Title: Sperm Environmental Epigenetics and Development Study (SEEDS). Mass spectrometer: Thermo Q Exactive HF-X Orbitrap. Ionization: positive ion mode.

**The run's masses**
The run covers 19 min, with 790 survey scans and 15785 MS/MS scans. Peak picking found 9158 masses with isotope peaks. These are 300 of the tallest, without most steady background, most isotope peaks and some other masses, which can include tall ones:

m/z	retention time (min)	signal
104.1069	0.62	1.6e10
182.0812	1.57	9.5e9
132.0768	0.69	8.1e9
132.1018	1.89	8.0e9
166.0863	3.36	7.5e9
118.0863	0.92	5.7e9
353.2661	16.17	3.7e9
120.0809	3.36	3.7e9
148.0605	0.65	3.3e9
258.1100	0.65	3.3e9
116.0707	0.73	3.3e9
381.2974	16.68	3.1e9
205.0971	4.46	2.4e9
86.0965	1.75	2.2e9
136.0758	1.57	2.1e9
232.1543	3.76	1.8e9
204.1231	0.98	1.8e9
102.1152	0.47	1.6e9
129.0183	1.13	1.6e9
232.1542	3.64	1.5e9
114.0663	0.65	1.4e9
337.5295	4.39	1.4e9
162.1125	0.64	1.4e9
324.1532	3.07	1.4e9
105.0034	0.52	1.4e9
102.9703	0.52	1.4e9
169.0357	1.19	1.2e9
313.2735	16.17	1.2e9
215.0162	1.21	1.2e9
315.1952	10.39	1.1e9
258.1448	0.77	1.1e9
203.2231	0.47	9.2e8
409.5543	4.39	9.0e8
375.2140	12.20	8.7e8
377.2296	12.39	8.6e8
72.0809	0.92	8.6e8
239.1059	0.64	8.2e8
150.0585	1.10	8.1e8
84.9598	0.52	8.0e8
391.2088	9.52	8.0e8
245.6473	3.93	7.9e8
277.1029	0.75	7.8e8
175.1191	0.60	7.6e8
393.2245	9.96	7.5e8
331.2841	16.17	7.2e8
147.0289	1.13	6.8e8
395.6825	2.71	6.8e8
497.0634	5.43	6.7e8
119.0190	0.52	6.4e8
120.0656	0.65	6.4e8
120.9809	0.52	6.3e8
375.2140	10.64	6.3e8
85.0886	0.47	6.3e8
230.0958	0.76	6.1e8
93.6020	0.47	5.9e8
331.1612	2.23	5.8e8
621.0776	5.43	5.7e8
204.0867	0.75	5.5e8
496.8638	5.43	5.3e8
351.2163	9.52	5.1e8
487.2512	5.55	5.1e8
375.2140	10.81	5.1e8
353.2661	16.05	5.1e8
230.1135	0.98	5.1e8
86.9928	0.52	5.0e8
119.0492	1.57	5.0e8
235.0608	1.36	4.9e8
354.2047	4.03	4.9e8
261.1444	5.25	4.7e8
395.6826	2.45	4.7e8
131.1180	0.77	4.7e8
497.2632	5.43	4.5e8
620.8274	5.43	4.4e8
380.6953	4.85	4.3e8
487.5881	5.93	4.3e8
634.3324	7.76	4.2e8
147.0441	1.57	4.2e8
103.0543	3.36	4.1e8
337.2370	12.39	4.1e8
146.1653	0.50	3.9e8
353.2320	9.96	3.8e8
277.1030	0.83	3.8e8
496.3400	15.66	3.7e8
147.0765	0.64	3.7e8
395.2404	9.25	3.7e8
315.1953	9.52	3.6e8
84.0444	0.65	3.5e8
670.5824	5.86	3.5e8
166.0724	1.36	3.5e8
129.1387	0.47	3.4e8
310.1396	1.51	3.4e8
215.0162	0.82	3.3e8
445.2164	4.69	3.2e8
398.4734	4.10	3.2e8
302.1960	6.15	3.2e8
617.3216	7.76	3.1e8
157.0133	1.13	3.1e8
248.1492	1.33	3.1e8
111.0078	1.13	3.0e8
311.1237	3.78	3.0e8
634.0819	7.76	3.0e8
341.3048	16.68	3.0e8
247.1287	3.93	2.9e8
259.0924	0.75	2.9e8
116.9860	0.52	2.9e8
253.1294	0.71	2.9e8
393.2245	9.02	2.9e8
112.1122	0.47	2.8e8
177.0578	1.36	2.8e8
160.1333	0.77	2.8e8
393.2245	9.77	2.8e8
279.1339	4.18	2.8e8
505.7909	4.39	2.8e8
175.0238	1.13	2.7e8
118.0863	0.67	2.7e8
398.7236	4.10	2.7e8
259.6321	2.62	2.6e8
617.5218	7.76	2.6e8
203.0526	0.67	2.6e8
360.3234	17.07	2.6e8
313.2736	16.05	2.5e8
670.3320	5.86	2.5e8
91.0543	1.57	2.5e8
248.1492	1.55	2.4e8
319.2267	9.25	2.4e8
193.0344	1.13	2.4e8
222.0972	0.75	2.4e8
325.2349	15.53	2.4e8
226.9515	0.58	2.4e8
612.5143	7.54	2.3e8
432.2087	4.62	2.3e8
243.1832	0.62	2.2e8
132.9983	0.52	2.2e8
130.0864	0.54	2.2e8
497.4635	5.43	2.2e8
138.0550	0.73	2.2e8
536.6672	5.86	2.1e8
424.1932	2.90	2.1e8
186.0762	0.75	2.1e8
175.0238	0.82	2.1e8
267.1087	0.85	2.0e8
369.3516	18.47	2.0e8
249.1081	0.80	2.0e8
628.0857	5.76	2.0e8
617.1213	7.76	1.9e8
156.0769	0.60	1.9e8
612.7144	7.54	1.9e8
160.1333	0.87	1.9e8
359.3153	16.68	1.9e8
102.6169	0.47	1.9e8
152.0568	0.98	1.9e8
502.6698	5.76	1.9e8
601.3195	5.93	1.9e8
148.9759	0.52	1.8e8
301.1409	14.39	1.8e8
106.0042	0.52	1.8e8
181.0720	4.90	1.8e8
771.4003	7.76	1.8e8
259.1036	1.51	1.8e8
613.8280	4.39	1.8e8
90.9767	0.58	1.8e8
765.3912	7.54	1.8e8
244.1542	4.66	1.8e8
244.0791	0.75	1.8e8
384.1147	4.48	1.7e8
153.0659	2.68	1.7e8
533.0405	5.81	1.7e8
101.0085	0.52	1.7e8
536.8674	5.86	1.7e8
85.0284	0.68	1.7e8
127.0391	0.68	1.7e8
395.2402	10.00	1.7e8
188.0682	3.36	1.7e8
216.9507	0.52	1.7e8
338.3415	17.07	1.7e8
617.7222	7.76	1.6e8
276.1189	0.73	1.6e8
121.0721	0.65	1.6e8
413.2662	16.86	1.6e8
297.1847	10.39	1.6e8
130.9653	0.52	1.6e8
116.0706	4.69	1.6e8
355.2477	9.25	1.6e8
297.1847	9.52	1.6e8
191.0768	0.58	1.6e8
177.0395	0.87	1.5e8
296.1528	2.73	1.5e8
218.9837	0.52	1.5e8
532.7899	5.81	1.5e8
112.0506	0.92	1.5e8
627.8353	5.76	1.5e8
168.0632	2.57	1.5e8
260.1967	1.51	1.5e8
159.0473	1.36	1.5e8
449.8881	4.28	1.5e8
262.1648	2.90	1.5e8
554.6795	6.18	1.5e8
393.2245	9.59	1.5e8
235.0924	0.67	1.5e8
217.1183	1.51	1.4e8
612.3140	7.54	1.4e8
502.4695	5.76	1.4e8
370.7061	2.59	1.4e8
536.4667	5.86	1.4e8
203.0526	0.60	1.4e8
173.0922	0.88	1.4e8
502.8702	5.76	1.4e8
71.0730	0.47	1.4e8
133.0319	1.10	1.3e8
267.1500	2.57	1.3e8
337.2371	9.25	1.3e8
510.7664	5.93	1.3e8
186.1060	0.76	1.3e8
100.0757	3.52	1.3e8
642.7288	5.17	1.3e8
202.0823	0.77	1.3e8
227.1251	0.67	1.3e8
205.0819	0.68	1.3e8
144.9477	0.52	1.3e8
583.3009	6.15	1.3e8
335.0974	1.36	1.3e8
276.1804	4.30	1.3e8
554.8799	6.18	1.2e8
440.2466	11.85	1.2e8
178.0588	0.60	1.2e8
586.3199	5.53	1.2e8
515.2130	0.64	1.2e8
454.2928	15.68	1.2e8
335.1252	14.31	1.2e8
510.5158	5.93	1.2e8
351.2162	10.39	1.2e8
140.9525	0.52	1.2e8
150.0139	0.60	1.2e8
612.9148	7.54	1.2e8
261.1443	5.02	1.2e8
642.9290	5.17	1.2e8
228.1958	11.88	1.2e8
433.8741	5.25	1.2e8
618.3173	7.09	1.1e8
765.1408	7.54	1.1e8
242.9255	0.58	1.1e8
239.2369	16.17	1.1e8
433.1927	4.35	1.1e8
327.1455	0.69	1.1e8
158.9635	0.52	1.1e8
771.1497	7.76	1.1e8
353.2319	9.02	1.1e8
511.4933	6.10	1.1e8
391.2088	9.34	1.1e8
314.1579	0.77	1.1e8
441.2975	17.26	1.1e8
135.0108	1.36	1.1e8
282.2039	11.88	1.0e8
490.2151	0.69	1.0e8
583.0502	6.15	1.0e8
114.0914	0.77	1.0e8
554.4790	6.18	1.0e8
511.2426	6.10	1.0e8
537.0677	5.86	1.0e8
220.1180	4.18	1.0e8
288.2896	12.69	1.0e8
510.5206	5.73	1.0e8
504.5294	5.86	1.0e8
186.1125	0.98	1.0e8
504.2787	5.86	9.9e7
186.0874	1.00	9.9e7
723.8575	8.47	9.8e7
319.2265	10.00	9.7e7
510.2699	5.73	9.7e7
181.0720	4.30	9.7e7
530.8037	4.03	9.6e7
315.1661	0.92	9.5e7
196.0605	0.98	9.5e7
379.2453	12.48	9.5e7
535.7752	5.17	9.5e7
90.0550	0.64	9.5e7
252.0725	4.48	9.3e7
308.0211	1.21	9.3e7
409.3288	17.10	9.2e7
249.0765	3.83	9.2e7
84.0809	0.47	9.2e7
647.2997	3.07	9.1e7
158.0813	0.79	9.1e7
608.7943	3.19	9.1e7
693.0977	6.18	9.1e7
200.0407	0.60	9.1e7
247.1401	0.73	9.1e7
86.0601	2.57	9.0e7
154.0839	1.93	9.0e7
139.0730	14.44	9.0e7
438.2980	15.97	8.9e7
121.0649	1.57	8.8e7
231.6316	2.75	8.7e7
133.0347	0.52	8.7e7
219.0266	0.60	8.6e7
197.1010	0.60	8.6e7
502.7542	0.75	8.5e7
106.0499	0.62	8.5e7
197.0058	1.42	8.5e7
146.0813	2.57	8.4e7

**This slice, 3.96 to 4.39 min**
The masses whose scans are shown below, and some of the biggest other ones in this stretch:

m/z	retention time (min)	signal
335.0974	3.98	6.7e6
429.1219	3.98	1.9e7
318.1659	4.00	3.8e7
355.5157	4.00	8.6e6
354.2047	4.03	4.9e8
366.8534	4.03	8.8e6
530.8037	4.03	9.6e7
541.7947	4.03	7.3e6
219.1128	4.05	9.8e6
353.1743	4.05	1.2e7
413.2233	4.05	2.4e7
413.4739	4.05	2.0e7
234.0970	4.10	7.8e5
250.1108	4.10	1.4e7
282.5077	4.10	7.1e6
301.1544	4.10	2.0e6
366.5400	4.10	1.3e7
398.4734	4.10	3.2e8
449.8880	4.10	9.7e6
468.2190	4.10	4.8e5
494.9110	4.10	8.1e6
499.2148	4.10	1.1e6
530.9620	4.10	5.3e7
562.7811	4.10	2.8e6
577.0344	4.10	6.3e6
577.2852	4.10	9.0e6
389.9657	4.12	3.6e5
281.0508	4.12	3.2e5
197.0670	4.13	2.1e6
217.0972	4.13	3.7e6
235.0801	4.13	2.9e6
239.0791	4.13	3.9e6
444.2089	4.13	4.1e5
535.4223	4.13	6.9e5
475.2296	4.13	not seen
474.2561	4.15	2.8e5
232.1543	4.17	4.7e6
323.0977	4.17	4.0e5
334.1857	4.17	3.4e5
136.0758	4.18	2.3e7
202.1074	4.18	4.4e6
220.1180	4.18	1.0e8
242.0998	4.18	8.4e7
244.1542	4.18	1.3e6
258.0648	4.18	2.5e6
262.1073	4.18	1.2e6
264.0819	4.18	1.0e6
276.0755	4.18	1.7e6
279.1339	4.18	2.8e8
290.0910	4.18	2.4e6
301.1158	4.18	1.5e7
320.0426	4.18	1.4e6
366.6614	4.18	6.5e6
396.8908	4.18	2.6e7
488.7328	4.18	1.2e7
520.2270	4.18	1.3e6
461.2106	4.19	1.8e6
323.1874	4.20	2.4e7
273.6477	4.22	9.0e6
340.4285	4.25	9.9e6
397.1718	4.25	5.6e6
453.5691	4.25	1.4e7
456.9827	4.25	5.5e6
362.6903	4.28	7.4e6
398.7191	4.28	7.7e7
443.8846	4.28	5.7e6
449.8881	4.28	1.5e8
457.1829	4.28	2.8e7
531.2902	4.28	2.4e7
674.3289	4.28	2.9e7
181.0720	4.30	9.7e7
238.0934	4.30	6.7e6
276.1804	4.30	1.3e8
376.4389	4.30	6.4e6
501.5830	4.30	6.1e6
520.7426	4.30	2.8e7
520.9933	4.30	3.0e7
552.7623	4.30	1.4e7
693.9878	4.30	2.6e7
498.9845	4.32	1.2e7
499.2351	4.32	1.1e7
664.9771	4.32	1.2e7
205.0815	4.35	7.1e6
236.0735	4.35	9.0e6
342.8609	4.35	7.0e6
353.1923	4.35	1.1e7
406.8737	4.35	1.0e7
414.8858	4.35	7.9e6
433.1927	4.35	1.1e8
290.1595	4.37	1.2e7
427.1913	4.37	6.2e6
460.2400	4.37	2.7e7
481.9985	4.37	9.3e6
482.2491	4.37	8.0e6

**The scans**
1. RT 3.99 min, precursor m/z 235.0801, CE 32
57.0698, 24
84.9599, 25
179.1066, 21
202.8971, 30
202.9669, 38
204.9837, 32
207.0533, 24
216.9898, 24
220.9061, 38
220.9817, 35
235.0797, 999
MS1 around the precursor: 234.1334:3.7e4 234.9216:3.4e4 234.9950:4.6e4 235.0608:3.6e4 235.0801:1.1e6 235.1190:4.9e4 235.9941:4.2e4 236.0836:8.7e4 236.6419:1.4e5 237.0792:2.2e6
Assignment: Composition C8H12N4NaO3+; not identified further. This ion alone may not settle the call.

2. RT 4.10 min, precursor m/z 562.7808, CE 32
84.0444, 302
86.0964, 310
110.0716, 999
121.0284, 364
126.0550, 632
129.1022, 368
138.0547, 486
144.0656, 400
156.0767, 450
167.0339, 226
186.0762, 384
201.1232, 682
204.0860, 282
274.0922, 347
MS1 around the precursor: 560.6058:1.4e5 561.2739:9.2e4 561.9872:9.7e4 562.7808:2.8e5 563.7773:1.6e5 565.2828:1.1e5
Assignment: Small ions: 156.0767 C6H10N3O2+, 144.0656 C6H10NO3+, 138.0547 C7H8NO2+, 129.1022 C6H13N2O+, 126.0550 C6H8NO2+, 110.0716 C5H8N3+, 86.0964 C5H12N+, 84.0444 C4H6NO+. No confident formula. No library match.

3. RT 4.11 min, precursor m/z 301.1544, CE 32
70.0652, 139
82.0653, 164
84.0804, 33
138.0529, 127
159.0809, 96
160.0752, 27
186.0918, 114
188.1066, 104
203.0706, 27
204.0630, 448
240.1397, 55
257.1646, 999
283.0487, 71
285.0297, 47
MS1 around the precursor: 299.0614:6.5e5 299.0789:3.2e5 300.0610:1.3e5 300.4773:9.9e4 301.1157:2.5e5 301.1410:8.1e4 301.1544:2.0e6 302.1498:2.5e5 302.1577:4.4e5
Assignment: Best ion formula, uncertain: C17H21N2O3+. This spectrum alone may not be enough to confirm it. Estimated probability 0.74.
Assigned peaks:
- 257.1646: C16H21N2O+ (CO2 lost)
- 188.1066: C12H14NO+
- 186.0918: C12H12NO+
- 159.0809: C11H11O+
- 82.0653: C5H8N+
- 70.0652: C4H8N+

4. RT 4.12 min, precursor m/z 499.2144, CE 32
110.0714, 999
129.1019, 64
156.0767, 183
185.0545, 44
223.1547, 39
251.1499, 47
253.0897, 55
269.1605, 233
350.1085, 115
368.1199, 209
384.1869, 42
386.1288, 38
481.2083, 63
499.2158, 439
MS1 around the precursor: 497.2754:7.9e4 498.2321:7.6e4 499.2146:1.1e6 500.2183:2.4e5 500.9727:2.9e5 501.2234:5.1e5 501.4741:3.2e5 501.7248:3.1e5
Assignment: Best ion formula, uncertain: C20H31N6O9+. Estimated probability 0.60.
Assigned peaks:
- 499.2158: C20H31N6O9+ (precursor)
- 384.1869: C16H26N5O6+
- 368.1199: C14H18N5O7+
- 350.1085: C14H16N5O6+
- 156.0767: C6H10N3O2+
- 129.1019: C6H13N2O+
- 110.0714: C5H8N3+

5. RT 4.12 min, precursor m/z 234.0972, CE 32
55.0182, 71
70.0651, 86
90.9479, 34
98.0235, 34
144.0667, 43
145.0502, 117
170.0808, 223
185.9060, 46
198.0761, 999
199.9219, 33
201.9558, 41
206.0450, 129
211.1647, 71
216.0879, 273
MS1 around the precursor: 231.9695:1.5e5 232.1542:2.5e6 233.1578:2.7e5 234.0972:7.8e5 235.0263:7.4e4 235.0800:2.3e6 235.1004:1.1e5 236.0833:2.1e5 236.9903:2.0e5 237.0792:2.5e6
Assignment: C9H16NO6+; most likely C9H15NO6 as [M+H]+. No structure assigned. Estimated probability 0.94.
Assigned peaks:
- 198.0761: C9H12NO4+ (2 H2O lost)
- 170.0808: C8H12NO3+ (CH2O2 + H2O lost)
- 145.0502: C6H9O4+ (C3H7NO2 lost)
- 70.0651: C4H8N+
- 55.0182: C3H3O+
Chance of each structure for C9H15NO6 [M+H]+:
- CC(C)(C(=O)O)C(O)C(=O)NCCC(=O)O 50%
- not listed 50%

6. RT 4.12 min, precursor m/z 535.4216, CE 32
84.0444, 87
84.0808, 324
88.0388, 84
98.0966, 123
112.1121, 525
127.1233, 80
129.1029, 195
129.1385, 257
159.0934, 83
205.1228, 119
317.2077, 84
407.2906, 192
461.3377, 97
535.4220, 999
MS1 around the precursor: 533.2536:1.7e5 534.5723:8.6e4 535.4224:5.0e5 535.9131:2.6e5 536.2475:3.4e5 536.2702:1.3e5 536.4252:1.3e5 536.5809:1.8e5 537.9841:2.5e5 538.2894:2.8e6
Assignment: Best ion formula, uncertain: C30H55N4O4+. Estimated probability 0.81.
Assigned peaks:
- 535.4220: C30H55N4O4+ (precursor)
- 461.3377: C27H45N2O4+ (C3H10N2 lost)
- 407.2906: C23H39N2O4+
- 205.1228: C13H17O2+
- 129.1385: C7H17N2+
- 129.1029: C6H13N2O+
- 127.1233: C7H15N2+
- 112.1121: C7H14N+
- 98.0966: C6H12N+
- 88.0388: C3H6NO2+
- 84.0808: C5H10N+
- 84.0444: C4H6NO+

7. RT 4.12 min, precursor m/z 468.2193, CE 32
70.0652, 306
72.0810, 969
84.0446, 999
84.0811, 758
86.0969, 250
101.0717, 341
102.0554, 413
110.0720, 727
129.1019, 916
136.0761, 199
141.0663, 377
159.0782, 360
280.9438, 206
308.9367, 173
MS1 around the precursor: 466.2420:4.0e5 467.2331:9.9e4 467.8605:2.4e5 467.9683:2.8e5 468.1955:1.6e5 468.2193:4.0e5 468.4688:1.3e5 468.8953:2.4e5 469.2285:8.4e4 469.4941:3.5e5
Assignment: Small ions: 141.0663 C6H9N2O2+, 136.0761 C8H10NO+, 129.1019 C6H13N2O+, 102.0554 C4H8NO2+, 86.0969 C5H12N+, 84.0811 C5H10N+, 84.0446 C4H6NO+, 72.0810 C4H10N+, 70.0652 C4H8N+. Formula candidates: C18H34N3O11+, score 0.26. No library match. The spectrum may be mixed.

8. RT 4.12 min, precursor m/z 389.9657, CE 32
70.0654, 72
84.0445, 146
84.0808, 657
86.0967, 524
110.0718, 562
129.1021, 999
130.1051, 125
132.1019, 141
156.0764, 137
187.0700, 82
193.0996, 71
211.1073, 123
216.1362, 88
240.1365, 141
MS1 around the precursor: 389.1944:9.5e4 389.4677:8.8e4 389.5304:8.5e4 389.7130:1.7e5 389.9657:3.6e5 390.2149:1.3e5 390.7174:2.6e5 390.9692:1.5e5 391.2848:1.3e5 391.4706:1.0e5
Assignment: Small ions: 156.0764 C6H10N3O2+, 132.1019 C6H14NO2+, 129.1021 C6H13N2O+, 110.0718 C5H8N3+, 86.0967 C5H12N+, 84.0808 C5H10N+, 84.0445 C4H6NO+, 70.0654 C4H8N+. No confident formula. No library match. The spectrum may be mixed.

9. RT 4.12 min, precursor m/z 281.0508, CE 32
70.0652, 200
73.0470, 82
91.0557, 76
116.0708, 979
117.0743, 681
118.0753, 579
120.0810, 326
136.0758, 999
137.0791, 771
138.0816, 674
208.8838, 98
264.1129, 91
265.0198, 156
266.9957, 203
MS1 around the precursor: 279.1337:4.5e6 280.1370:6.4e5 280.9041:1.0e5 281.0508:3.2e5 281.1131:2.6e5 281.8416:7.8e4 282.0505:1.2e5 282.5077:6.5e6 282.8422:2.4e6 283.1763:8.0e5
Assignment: Likely siloxane background ion. This scan alone may not settle the call. Estimated probability 0.93. The spectrum may be mixed.

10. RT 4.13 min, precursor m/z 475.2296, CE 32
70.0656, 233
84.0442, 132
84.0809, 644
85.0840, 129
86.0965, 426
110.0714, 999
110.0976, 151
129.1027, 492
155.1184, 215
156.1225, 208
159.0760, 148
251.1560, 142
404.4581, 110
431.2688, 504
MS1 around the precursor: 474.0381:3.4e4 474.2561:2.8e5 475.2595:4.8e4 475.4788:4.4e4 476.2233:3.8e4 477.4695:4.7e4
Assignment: Small ions: 159.0760 C6H11N2O3+, 155.1184 C8H15N2O+, 129.1027 C6H13N2O+, 110.0714 C5H8N3+, 86.0965 C5H12N+, 84.0809 C5H10N+, 84.0442 C4H6NO+, 70.0656 C4H8N+. No confident formula. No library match.

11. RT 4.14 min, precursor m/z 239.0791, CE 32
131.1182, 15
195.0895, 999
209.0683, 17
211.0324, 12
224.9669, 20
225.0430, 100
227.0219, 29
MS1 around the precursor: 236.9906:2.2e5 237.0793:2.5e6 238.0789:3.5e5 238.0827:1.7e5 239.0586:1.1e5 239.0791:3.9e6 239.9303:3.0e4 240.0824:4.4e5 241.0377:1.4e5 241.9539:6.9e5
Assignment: C12H12N2NaO2+; most likely C12H12N2O2 as [M+Na]+. No structure assigned. This ion alone may not settle the call. Estimated probability 0.77.
Assigned peaks:
- 195.0895: C11H12N2Na+ (CO2 lost)

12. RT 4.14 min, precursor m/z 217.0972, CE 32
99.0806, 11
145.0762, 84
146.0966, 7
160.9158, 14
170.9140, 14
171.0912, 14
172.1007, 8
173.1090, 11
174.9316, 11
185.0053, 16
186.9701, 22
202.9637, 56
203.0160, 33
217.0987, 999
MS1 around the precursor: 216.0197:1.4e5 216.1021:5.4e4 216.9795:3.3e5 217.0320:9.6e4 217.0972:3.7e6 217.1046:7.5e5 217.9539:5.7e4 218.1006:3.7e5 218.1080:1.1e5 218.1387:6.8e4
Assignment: Appears at about the same time as scan 11, and together they fit one molecule, C12H12N2O2, as [M+Na]+ there and [M+H]+ here. That would make the ion C12H13N2O2+.

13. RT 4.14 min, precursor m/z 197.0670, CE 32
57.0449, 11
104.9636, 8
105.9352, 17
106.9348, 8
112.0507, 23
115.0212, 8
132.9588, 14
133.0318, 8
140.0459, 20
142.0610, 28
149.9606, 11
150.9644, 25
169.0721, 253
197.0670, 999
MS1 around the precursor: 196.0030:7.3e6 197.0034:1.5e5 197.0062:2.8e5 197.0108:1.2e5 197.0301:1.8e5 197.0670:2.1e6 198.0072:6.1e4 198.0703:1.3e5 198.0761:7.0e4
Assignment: Formula C7H8N4O3, ion [M+H]+. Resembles 1,3-dimethyluric acid (Cn1c(=O)c2nc(O)[nH]c2n(C)c1=O) but not peak for peak; possibly an isomer.
Assigned peaks:
- 197.0670: C7H9N4O3+ (precursor)
- 169.0721: C6H9N4O2+ (CO lost)
- 142.0610: C5H8N3O2+ (C2HNO lost)
- 140.0459: C5H6N3O2+ (C2H3NO lost)
- 112.0507: C4H6N3O+ (C3H3NO2 lost)
- 57.0449: C2H5N2+

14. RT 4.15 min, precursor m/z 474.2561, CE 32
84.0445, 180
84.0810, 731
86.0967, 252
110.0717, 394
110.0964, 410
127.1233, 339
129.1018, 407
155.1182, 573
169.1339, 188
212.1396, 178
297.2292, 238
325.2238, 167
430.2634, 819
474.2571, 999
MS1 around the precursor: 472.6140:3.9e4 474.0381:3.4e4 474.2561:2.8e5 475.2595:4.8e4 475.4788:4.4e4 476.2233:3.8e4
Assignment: Best ion formula, uncertain: C20H36N5O8+. This spectrum alone may not be enough to confirm it. Estimated probability 0.68.
Assigned peaks:
- 474.2571: C20H36N5O8+ (precursor)
- 325.2238: C16H29N4O3+
- 297.2292: C15H29N4O2+
- 212.1396: C10H18N3O2+
- 169.1339: C9H17N2O+
- 155.1182: C8H15N2O+
- 129.1018: C6H13N2O+
- 127.1233: C7H15N2+
- 110.0964: C7H12N+
- 110.0717: C5H8N3+
- 86.0967: C5H12N+
- 84.0810: C5H10N+
- 84.0445: C4H6NO+

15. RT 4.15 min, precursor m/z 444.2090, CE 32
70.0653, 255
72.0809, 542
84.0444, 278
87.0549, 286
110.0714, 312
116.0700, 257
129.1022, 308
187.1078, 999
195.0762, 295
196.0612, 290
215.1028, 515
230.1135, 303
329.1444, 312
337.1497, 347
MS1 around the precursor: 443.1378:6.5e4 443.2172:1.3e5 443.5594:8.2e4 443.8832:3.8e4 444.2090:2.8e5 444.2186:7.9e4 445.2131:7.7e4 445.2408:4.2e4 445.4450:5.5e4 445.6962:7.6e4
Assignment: Small ions: 129.1022 C6H13N2O+, 110.0714 C5H8N3+, 87.0549 C3H7N2O+, 84.0444 C4H6NO+, 72.0809 C4H10N+, 70.0653 C4H8N+. Formula candidates: C18H30N5O8+, score 0.22. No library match.

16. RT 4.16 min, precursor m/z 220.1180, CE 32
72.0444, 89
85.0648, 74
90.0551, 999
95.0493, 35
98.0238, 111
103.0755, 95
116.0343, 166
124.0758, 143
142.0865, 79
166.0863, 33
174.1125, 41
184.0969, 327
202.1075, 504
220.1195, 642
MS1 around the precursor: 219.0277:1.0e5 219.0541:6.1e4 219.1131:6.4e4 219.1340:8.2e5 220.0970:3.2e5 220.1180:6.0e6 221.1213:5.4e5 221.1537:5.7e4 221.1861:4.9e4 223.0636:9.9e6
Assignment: pantothenic acid, C9H17NO5, [M+H]+, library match (level 2). SMILES CC(C)(CO)C(O)C(=O)NCCC(=O)O.
Assigned peaks:
- 220.1195: C9H18NO5+ (precursor)
- 202.1075: C9H16NO4+ (H2O lost)
- 184.0969: C9H14NO3+ (2 H2O lost)
- 174.1125: C8H16NO3+ (CH2O2 lost)
- 166.0863: C9H12NO2+ (3 H2O lost)
- 142.0865: C7H12NO2+ (C2H6O3 lost)
- 124.0758: C7H10NO+
- 116.0343: C4H6NO3+ (piece *C(=O)NCCC(=O)O)
- 103.0755: C5H11O2+ (piece *C(O)C(C)(C)CO)
- 98.0238: C4H4NO2+
- 95.0493: C6H7O+
- 90.0551: C3H8NO2+
- 85.0648: C5H9O+
- 72.0444: C3H6NO+

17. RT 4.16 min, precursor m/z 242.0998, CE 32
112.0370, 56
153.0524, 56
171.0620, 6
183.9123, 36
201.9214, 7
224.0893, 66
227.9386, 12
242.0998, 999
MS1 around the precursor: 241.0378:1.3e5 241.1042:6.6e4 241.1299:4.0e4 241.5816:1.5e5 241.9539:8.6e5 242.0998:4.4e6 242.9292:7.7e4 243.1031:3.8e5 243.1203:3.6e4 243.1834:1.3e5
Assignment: Comes out with scan 16, and the two masses fit one molecule, C9H17NO5, as [M+H]+ there and [M+Na]+ here. [M+Na]+ of C9H17NO5, probably pantothenic acid, CC(C)(CO)C(O)C(=O)NCCC(=O)O. Estimated probability 0.83.
Assigned peaks:
- 242.0998: C9H17NNaO5+ (precursor)
- 224.0893: C9H15NNaO4+ (H2O lost)
- 171.0620: C6H12NaO4+ (C3H5NO lost)
- 153.0524: C6H10NaO3+ (C3H7NO2 lost)
- 112.0370: C3H7NNaO2+
Chance of each structure for C9H17NO5 [M+Na]+:
- pantothenic acid, CC(C)(CO)C(O)C(=O)NCCC(=O)O 83%
- not listed 17%

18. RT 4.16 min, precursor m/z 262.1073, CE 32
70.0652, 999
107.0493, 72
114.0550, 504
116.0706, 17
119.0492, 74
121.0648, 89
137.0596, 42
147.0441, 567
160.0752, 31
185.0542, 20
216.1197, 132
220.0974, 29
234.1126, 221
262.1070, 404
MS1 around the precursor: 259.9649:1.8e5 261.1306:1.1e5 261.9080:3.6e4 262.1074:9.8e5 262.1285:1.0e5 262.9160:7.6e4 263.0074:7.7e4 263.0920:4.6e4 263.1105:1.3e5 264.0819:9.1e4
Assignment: Composition C14H16NO4+; not identified further. Estimated probability 1.00.
Assigned peaks:
- 262.1070: C14H16NO4+ (precursor)
- 234.1126: C13H16NO3+ (CO lost)
- 147.0441: C9H7O2+
- 137.0596: C8H9O2+
- 121.0648: C8H9O+
- 119.0492: C8H7O+
- 114.0550: C5H8NO2+
- 107.0493: C7H7O+
- 70.0652: C4H8N+

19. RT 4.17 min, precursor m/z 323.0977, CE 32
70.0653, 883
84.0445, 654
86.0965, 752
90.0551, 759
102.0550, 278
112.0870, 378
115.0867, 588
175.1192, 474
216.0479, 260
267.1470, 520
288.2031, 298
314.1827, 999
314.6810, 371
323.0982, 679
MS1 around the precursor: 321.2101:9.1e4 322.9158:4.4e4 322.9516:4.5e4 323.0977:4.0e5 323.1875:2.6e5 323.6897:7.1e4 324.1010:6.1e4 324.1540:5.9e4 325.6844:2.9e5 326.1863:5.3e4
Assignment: Small ions: 115.0867 C5H11N2O+, 112.0870 C5H10N3+, 102.0550 C4H8NO2+, 90.0551 C3H8NO2+, 86.0965 C5H12N+, 84.0445 C4H6NO+, 70.0653 C4H8N+. No confident formula. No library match. The spectrum may be mixed.

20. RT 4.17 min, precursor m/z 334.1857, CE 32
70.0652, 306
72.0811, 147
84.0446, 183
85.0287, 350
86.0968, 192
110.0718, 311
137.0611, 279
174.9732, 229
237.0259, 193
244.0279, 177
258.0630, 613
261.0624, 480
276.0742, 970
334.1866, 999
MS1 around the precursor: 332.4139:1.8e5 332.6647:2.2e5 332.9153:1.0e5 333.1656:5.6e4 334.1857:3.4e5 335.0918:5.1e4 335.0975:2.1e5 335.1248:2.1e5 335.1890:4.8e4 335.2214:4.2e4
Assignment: Composition C15H28NO7+; not identified further. This scan alone may not settle the call.

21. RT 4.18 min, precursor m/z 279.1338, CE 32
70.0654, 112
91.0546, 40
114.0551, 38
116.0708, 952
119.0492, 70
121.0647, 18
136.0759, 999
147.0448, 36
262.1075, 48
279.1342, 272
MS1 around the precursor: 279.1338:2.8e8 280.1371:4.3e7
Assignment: [M+H]+ of tyrosyl-proline (C14H18N2O4); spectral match. NC(Cc1ccc(O)cc1)C(=O)N1CCCC1C(=O)O.
Assigned peaks:
- 279.1342: C14H19N2O4+ (precursor)
- 262.1075: C14H16NO4+ (NH3 lost)
- 147.0448: C9H7O2+
- 136.0759: C8H10NO+ tyrosine immonium
- 121.0647: C8H9O+
- 119.0492: C8H7O+
- 116.0708: C5H10NO2+ (piece *N1CCCC1C(=O)O)
- 114.0551: C5H8NO2+ (piece *N1CCCC1C(=O)O)
- 91.0546: C7H7+ benzyl/tropylium
- 70.0654: C4H8N+ pyrrolinium (proline/pyrrolidine immonium)

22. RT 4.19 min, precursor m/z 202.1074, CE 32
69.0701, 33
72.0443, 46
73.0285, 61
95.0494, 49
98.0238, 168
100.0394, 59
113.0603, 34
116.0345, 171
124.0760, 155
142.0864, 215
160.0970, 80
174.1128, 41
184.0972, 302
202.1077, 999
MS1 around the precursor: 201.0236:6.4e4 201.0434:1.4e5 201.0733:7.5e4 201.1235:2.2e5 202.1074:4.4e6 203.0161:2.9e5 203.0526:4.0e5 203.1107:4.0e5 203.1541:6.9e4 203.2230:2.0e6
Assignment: Elutes with scan 16, and the two masses fit one molecule, C9H17NO5, as [M+H]+ there and [M+H-H2O]+ here. That would make the ion C9H16NO4+.
Assigned peaks:
- 202.1077: C9H16NO4+ (precursor)
- 184.0972: C9H14NO3+ (H2O lost)
- 174.1128: C8H16NO3+ (CO lost)
- 160.0970: C7H14NO3+ (C2H2O lost)
- 142.0864: C7H12NO2+ (C2H4O2 lost)
- 124.0760: C7H10NO+ (C2H6O3 lost)
- 116.0345: C4H6NO3+ (C5H10O lost)
- 113.0603: C6H9O2+ (C3H7NO2 lost)
- 100.0394: C4H6NO2+
- 98.0238: C4H4NO2+
- 95.0494: C6H7O+
- 73.0285: C3H5O2+
- 72.0443: C3H6NO+
- 69.0701: C5H9+

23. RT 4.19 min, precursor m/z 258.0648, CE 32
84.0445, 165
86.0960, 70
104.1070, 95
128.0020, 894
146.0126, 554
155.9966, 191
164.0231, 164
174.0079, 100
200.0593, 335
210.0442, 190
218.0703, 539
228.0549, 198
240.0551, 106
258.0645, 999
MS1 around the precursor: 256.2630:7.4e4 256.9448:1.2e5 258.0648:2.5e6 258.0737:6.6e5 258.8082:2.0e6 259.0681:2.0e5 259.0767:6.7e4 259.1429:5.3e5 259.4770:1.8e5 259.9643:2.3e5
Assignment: Reads as calcium adduct ion (CaC9H16NO5+). Estimated probability 0.63. The spectrum may be mixed.

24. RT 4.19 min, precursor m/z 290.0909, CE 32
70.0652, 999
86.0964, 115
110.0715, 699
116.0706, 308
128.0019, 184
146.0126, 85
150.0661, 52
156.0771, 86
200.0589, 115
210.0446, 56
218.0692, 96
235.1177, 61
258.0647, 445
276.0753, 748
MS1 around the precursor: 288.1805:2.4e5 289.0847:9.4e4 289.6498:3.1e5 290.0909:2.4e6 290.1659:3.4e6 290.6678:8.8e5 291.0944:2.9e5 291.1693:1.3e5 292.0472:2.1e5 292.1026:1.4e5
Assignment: Precursor loses CH4O to 258.0647. Small ions: 156.0771 C6H10N3O2+, 116.0706 C5H10NO2+, 110.0715 C5H8N3+, 86.0964 C5H12N+, 70.0652 C4H8N+. No confident formula. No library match. The spectrum may be mixed.

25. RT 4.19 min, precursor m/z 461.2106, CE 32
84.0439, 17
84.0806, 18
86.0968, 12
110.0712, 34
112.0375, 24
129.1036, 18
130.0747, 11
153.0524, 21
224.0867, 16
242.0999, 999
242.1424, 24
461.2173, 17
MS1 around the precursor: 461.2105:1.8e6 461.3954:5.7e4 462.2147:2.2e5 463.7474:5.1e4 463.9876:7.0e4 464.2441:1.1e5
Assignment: Composition C18H34N2NaO10+; not identified further. Estimated probability 0.97.
Assigned peaks:
- 242.0999: C9H17NNaO5+

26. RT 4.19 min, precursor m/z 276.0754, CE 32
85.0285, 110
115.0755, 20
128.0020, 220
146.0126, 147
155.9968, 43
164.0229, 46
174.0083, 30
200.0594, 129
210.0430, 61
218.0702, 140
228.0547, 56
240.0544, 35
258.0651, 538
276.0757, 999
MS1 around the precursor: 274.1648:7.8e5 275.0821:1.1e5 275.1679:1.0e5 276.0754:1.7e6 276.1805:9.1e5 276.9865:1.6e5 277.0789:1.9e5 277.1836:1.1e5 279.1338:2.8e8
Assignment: Likely metal adduct ion. Estimated probability 0.73.

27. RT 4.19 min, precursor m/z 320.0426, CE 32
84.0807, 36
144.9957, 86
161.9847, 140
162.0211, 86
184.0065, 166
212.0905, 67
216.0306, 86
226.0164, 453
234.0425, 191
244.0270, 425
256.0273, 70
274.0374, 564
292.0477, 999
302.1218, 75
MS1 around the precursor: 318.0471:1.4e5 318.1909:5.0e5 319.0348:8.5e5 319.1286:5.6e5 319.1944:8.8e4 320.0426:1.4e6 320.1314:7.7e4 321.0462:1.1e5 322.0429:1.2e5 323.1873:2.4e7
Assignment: Reads as iron adduct ion (FeC11H17N2O4Na+). Estimated probability 0.77.

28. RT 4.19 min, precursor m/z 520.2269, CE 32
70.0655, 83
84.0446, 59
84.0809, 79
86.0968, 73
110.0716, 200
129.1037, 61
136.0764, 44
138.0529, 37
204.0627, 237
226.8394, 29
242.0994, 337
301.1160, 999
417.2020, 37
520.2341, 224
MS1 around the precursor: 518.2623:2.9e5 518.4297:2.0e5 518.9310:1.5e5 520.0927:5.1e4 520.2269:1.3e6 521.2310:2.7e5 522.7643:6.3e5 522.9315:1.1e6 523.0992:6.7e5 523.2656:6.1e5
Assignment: Small ions: 110.0716 C5H8N3+, 86.0968 C5H12N+, 84.0809 C5H10N+, 84.0446 C4H6NO+, 70.0655 C4H8N+. No confident formula. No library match.

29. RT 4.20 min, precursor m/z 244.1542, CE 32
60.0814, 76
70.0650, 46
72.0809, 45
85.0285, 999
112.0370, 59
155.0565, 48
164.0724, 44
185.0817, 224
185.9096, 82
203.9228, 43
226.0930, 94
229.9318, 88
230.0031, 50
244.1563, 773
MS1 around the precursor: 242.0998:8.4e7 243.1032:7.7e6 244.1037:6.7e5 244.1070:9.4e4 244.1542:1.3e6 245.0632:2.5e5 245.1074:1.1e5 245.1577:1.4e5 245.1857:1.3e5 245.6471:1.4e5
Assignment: Lipid: CAR 5:1 (C12H21NO4, [M+H]+).
Assigned peaks:
- 244.1563: C12H22NO4+ (precursor)
- 185.0817: C9H13O4+ (C3H9N lost)
- 85.0285: C4H5O2+
- 72.0809: C4H10N+
- 70.0650: C4H8N+
- 60.0814: C3H10N+

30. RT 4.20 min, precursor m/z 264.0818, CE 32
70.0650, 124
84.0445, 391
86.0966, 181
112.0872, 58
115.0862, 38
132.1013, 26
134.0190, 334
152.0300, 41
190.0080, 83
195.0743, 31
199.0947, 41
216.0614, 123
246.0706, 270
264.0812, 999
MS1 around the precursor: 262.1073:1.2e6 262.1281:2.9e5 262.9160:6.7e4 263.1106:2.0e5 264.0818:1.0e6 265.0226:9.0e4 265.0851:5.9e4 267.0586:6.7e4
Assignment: Comes out with scan 16, and together they fit one molecule, C9H17NO5, as [M+H]+ there and [M+2Na-H]+ here. Without that clue: Precursor loses H2O to 246.0706. Small ions: 112.0872 C5H10N3+, 84.0445 C4H6NO+, 70.0650 C4H8N+. No confident formula. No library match.

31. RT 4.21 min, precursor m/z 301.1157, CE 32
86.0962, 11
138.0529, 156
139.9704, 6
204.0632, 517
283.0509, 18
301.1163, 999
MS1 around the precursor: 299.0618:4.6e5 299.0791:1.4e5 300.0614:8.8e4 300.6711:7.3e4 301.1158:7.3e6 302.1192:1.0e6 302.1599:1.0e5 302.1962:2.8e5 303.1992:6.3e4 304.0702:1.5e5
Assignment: Comes out with scan 21, and together they fit one molecule, C14H18N2O4, as [M+H]+ there and [M+Na]+ here. So this ion is probably C14H18N2NaO4+.
Assigned peaks:
- 301.1163: C14H18N2NaO4+ (precursor)
- 204.0632: C9H11NNaO3+ (C5H7NO lost)
- 138.0529: C5H9NNaO2+
Chance of each structure for C14H18N2O4 [M+Na]+:
- tyrosyl-proline, NC(Cc1ccc(O)cc1)C(=O)N1CCCC1C(=O)O 11%
- prolyltyrosine, O=C(O)C(Cc1ccc(O)cc1)NC(=O)C1CCCN1 8%
- not listed 81%

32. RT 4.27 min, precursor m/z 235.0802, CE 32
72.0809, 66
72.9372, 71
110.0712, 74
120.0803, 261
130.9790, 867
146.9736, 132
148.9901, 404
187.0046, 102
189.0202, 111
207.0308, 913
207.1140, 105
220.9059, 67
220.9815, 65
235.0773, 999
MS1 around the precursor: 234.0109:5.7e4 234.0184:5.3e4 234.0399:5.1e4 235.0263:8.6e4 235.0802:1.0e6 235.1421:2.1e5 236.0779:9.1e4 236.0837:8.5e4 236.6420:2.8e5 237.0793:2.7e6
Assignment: Small ions: 110.0712 C5H8N3+, 72.0809 C4H10N+. No confident formula. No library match.

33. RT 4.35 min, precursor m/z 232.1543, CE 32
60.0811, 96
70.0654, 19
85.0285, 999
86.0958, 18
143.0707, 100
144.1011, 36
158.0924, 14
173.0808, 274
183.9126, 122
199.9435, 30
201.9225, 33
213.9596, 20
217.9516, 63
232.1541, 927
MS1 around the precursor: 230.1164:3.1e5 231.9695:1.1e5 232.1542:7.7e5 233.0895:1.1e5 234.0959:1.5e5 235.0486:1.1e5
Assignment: CAR 4:0, C11H21NO4, [M+H]+; acylcarnitine by its class-specific fragments.
Assigned peaks:
- 232.1541: C11H22NO4+ (precursor)
- 173.0808: C8H13O4+ (C3H9N lost)
- 143.0707: C7H11O3+ (C4H11NO lost)
- 85.0285: C4H5O2+
- 60.0811: C3H10N+

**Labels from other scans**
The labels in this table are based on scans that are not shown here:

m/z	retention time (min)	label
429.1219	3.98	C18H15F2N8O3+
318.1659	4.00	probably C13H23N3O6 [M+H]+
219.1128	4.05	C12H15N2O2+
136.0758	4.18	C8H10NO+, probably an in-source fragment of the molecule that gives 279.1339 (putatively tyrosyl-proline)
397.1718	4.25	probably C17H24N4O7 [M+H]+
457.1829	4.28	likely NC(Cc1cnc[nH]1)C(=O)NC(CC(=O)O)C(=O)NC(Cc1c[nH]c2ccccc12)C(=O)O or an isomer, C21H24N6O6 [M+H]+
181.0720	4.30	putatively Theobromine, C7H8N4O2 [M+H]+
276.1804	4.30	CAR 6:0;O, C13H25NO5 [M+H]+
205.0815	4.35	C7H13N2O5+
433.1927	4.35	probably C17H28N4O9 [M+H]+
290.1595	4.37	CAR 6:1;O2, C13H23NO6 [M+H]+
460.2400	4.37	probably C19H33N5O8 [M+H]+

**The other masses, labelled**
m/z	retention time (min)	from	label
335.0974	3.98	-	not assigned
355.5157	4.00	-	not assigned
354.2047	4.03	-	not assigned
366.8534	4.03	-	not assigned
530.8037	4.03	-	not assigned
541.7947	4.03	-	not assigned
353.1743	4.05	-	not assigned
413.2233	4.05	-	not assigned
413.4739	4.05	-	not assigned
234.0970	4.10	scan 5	probably C9H15NO6 [M+H]+
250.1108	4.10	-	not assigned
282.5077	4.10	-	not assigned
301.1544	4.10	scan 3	tentatively C17H21N2O3+
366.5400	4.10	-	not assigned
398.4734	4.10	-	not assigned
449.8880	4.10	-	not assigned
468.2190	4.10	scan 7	not assigned
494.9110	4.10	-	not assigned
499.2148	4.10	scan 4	tentatively C20H31N6O9+
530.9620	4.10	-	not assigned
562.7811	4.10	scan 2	not assigned
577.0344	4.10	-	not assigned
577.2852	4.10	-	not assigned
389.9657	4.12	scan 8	not assigned
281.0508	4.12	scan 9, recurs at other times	probably a siloxane background ion (perhaps background, or a peak's tail)
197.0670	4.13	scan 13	tentatively 1,3-dimethyluric acid or an isomer, C7H8N4O3 [M+H]+
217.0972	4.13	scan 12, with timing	probably [M+H]+ of the molecule that gives 239.0791 (C12H12N2O2)
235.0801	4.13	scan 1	probably C8H12N4NaO3+
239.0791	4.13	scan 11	probably C12H12N2O2 [M+Na]+
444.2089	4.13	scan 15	not assigned
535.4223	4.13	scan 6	tentatively C30H55N4O4+
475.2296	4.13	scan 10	not assigned
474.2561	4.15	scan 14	tentatively C20H36N5O8+
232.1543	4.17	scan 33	CAR 4:0, C11H21NO4 [M+H]+
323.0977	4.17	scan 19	not assigned
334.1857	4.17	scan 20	probably C15H28NO7+
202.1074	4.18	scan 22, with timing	probably [M+H-H2O]+ of the molecule that gives 220.1180 (putatively pantothenic acid)
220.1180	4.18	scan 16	putatively pantothenic acid, C9H17NO5 [M+H]+
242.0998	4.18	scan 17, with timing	probably [M+Na]+ of the molecule that gives 220.1180 (putatively pantothenic acid)
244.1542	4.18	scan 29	CAR 5:1, C12H21NO4 [M+H]+
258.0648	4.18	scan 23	probably a calcium adduct ion
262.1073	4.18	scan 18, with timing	probably [M+H-NH3]+ of the molecule that gives 279.1339 (putatively tyrosyl-proline)
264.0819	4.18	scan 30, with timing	probably [M+2Na-H]+ of the molecule that gives 220.1180 (putatively pantothenic acid)
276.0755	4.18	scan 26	probably a metal adduct ion
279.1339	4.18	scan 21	putatively tyrosyl-proline, C14H18N2O4 [M+H]+
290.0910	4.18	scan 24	not assigned
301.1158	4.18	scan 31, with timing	probably [M+Na]+ of the molecule that gives 279.1339 (putatively tyrosyl-proline)
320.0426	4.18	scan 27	probably an iron adduct ion
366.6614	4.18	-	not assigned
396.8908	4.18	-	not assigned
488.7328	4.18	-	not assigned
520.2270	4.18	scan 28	not assigned
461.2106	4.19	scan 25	C18H34N2NaO10+
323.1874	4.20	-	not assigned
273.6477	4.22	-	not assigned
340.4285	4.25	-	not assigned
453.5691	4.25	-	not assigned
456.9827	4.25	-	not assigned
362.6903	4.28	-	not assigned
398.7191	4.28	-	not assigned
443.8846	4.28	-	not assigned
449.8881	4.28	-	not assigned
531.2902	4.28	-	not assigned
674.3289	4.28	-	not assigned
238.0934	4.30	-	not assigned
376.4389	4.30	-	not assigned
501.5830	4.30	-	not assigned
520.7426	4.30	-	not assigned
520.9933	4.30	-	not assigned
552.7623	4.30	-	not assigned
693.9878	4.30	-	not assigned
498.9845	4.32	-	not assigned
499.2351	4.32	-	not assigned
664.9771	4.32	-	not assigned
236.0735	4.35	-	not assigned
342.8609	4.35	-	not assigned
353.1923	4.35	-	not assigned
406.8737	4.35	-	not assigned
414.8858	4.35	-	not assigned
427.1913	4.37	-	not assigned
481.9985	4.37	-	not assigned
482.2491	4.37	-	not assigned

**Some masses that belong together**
- At 4.13 min, 2 masses probably come from one molecule, C12H12N2O2: 239.0791 [M+Na]+ and 217.0972 [M+H]+.
- At 4.18 min, 4 masses probably come from one molecule, putatively tyrosyl-proline (C14H18N2O4): 279.1339 [M+H]+, 301.1158 [M+Na]+, 262.1073 [M+H-NH3]+ and 136.0758 fragment.
- At 4.18 min, 4 masses probably come from one molecule, putatively pantothenic acid (C9H17NO5): 220.1180 [M+H]+, 242.0998 [M+Na]+, 202.1074 [M+H-H2O]+ and 264.0819 [M+2Na-H]+.